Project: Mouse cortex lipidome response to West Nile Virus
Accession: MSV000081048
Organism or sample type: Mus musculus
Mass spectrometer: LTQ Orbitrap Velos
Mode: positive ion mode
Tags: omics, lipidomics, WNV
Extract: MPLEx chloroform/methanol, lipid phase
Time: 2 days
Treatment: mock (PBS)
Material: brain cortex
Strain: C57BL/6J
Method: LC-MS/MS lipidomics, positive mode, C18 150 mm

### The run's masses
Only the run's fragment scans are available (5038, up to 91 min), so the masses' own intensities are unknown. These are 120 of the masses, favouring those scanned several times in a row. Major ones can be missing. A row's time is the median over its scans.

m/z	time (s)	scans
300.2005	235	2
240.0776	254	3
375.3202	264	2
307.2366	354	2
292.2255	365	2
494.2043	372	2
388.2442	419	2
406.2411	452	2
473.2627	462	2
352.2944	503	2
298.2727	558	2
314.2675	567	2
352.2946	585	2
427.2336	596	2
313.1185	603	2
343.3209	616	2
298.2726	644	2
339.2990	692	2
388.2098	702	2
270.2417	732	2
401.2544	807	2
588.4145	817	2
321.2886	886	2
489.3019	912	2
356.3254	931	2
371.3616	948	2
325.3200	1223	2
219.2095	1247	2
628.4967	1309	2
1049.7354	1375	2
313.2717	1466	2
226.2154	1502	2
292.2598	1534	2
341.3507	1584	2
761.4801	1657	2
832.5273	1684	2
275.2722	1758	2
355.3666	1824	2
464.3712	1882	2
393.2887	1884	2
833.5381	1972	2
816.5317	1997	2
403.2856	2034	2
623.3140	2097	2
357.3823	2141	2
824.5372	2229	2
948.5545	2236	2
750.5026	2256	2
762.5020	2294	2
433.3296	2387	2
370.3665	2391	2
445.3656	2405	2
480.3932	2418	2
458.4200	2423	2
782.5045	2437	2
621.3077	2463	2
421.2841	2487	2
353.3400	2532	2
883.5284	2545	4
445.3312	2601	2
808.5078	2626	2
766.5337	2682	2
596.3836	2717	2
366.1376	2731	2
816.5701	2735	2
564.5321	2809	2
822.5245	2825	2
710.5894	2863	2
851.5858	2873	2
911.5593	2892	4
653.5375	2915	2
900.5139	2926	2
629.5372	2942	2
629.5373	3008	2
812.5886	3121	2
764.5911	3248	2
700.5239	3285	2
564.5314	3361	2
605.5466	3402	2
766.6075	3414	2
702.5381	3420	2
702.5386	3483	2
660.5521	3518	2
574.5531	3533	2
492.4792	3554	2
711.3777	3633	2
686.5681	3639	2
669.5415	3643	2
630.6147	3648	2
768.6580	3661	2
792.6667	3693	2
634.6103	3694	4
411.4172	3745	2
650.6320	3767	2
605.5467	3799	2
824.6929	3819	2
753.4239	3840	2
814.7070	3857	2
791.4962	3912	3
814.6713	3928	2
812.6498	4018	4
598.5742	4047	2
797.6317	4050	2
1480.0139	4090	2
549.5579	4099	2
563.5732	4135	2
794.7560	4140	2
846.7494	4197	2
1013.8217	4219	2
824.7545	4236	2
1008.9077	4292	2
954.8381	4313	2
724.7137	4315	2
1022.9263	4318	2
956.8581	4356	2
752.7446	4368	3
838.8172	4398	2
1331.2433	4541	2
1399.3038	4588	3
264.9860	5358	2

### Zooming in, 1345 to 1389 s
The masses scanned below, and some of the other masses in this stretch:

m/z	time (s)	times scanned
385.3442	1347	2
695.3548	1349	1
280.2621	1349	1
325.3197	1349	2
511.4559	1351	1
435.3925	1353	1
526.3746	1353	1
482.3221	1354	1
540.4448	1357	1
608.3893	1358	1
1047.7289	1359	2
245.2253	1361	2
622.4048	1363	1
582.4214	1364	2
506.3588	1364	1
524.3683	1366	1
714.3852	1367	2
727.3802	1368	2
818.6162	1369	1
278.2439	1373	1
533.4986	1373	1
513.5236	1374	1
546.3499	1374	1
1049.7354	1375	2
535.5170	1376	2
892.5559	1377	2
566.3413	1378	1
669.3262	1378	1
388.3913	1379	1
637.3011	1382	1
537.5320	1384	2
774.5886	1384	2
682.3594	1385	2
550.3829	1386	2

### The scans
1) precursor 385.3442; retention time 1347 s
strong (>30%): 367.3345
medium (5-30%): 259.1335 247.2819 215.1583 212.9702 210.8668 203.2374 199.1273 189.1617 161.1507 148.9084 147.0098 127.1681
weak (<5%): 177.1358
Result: Likely formula C27H44O ([M+H]+, ion C27H45O+). Likely class: Steroids and steroid derivatives.
Possible structures for C27H44O [M+H]+ (probability): Vitamin D3, C=C1CCC(O)CC1=CC=C1CCCC2(C)C1CCC2C(C)CCCC(C)C (0.18); Previtamin D3, CC1=C(C=CC2=CCCC3(C)C2CCC3C(C)CCCC(C)C)CC(O)CC1 (0.03); something else (0.79)
Peak assignments: m/z 367.3345 C27H43+ loss of H2O

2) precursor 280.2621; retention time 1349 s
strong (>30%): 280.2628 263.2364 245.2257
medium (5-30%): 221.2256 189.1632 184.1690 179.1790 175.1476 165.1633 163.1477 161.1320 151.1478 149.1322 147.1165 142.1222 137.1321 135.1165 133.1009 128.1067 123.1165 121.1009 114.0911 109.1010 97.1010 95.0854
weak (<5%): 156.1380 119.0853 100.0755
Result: Probably FA 18:2 amide, C18H33NO, as [M+H]+.
Peak assignments: m/z 280.2628 C18H34NO+ precursor; m/z 263.2364 C18H31O+ loss of NH3; m/z 245.2257 C18H29+ loss of H2O + NH3; m/z 221.2256 C16H29+ loss of C2H5NO; m/z 184.1690 C11H22NO+ loss of C7H12; m/z 179.1790 C13H23+; m/z 165.1633 C12H21+; m/z 163.1477 C12H19+; m/z 156.1380 C9H18NO+; m/z 151.1478 C11H19+; m/z 149.1322 C11H17+; m/z 147.1165 C11H15+; m/z 142.1222 C8H16NO+; m/z 137.1321 C10H17+; m/z 135.1165 C10H15+; m/z 133.1009 C10H13+; m/z 128.1067 C7H14NO+; m/z 123.1165 C9H15+; m/z 121.1009 C9H13+; m/z 119.0853 C9H11+; m/z 114.0911 C6H12NO+; m/z 109.1010 C8H13+; m/z 100.0755 C5H10NO+; m/z 97.1010 C7H13+; m/z 95.0854 C7H11+

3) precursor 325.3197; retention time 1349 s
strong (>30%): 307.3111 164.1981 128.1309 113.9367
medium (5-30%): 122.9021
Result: Best ion formula, uncertain: C20H41N2O+.
Peak assignments: m/z 307.3111 C20H39N2+ loss of H2O

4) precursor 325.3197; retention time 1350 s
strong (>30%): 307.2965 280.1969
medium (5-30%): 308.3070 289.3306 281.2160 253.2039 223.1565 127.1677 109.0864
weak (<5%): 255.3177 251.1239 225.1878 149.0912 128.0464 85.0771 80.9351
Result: Best ion formula, uncertain: C20H41N2O+. A better scan would help confirm this. Some main peaks are unassigned, so the spectrum may be mixed.

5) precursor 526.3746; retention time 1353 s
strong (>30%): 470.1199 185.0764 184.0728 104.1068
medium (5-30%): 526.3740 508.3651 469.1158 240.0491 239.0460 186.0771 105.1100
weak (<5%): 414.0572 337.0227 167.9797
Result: Best ion formula, uncertain: C26H55NO7P+. What was isolated is the M+2 isotope of that ion.

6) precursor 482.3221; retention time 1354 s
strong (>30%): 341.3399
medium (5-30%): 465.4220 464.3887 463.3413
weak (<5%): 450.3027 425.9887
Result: Candidate ion formulas, none certain: C23H49NO7P+, score 0.10. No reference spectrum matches.

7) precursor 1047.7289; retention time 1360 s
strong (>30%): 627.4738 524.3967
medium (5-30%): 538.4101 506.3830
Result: Composition C52H109N2O14P2+; not identified further. A better scan would help confirm this. Some main peaks are unassigned, so the spectrum may be mixed.

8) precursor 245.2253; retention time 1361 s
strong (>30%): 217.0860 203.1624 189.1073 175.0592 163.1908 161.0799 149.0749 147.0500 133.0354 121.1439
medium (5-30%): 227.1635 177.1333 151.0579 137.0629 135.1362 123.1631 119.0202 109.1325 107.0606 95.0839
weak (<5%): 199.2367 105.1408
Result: Composition C18H29+; not identified further. A better scan would help confirm this. Some main peaks are unassigned, so the spectrum may be mixed.

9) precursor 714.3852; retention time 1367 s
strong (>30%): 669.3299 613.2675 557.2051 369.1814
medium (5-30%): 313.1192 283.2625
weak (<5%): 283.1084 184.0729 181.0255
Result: Precursor loses C2H7N to 669.3299. Candidate ion formulas, none certain: C30H61NNaO16+, score 0.13. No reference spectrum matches.

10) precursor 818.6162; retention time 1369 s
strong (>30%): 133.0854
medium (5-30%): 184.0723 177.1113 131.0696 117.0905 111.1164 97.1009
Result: Likely formula C41H84O14 ([M+NH4]+, ion C41H88NO14+).
Possible structures for C41H84O14 [M+NH4]+ (probability): CCCCCCCCCCCCCCCOCCOCCOCCOCCOCCOCCOCCOCCOCCOCCOCCOCCOCCO (0.43); something else (0.57)
Peak assignments: m/z 177.1113 C8H17O4+; m/z 133.0854 C6H13O3+; m/z 131.0696 C6H11O3+; m/z 117.0905 C6H13O2+; m/z 111.1164 C8H15+; m/z 97.1009 C7H13+

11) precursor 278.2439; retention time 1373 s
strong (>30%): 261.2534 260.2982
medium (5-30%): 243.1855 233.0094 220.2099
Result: Best ion formula, uncertain: C16H33NNaO+. This ion alone may not settle the call. Some main peaks are unassigned, so the spectrum may be mixed.

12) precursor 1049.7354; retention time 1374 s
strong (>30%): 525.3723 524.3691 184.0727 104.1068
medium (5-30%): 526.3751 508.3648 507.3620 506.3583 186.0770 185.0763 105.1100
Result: Best ion formula, uncertain: C52H109N2O14P2+. What was isolated is the M+2 isotope of that ion.

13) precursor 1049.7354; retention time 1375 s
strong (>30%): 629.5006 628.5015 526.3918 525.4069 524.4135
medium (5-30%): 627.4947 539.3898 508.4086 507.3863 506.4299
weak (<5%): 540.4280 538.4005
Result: Best ion formula, uncertain: C52H109N2O14P2+. What was isolated is the M+2 isotope of that ion.

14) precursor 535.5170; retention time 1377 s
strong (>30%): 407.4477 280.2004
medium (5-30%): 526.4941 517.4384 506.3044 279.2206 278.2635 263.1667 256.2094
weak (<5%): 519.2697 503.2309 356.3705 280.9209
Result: Composition C34H67N2O2+; not identified further. A better scan would help confirm this. Some main peaks are unassigned, so the spectrum may be mixed.

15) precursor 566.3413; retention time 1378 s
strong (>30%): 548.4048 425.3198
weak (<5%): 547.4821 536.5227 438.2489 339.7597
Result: Composition C27H53NO9P+; not identified further. A better scan would help confirm this.

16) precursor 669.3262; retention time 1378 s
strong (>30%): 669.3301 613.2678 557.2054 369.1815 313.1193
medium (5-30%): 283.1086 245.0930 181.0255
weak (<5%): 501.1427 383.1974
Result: Precursor loses C4H8 to 613.2678. Candidate ion formulas, none certain: C41H46N2NaO5+, score 0.25. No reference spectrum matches.

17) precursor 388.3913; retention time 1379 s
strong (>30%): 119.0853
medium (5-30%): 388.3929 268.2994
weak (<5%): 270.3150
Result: Composition C27H50N+; not identified further. Likely class: Benzene and substituted derivatives.
Peak assignments: m/z 388.3929 C27H50N+ precursor; m/z 268.2994 C18H38N+; m/z 119.0853 C9H11+

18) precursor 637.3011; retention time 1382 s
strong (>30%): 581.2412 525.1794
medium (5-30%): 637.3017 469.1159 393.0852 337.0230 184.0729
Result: Precursor loses C4H8 to 581.2412. Candidate ion formulas, none certain: C27H50NaO15+, score 0.26. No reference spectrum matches.

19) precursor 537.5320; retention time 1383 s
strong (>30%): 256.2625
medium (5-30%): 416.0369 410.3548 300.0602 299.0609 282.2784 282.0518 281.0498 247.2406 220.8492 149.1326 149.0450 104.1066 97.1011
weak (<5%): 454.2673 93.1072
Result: Fragments with one fitting formula: 149.1326 C11H17+, 104.1066 C5H14NO+, 97.1011 C7H13+. No confident formula. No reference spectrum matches.

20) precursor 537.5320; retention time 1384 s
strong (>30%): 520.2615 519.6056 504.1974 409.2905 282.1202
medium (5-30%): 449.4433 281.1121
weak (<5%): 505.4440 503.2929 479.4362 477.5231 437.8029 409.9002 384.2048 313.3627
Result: Composition C34H69N2O2+; not identified further. A better scan would help confirm this. Some main peaks are unassigned, so the spectrum may be mixed.

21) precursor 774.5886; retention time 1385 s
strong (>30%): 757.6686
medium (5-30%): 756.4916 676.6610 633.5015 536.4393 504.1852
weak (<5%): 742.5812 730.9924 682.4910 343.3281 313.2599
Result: Composition C39H84NO13+; not identified further. A better scan would help confirm this. Some main peaks are unassigned, so the spectrum may be mixed.

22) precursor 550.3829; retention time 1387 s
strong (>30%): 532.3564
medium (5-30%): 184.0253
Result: Composition C28H57NO7P+; not identified further. A better scan would help confirm this.

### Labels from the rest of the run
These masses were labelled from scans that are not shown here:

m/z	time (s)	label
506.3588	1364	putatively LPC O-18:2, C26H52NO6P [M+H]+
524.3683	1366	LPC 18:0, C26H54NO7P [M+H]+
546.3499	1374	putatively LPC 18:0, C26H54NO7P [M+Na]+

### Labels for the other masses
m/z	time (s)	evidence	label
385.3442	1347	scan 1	probably C27H44O [M+H]+
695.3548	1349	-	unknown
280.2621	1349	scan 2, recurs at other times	likely FA 18:2 amide, C18H33NO [M+H]+ (perhaps background, or a peak's tail)
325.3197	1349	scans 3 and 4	tentatively C20H41N2O+
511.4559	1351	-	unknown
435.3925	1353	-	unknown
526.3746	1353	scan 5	perhaps an isotope peak of C26H55NO7P+
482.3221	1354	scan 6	unknown
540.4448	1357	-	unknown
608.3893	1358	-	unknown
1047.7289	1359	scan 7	probably C52H109N2O14P2+ (the spectrum may be mixed)
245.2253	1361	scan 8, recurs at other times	probably C18H29+ (the spectrum may be mixed) (perhaps background, or a peak's tail)
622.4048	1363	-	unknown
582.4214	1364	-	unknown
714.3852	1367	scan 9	unknown
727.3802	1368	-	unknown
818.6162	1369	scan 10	probably C41H84O14 [M+NH4]+
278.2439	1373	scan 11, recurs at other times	tentatively C16H33NNaO+ (the spectrum may be mixed) (perhaps background, or a peak's tail)
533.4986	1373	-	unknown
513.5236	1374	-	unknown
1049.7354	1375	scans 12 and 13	perhaps an isotope peak of C52H109N2O14P2+
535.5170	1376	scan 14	probably C34H67N2O2+ (the spectrum may be mixed)
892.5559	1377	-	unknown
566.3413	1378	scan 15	probably C27H53NO9P+
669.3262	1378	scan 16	unknown
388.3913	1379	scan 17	C27H50N+
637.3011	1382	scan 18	unknown
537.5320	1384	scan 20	probably C34H69N2O2+ (the spectrum may be mixed)
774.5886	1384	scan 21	probably C39H84NO13+ (the spectrum may be mixed)
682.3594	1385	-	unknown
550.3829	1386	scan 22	probably C28H57NO7P+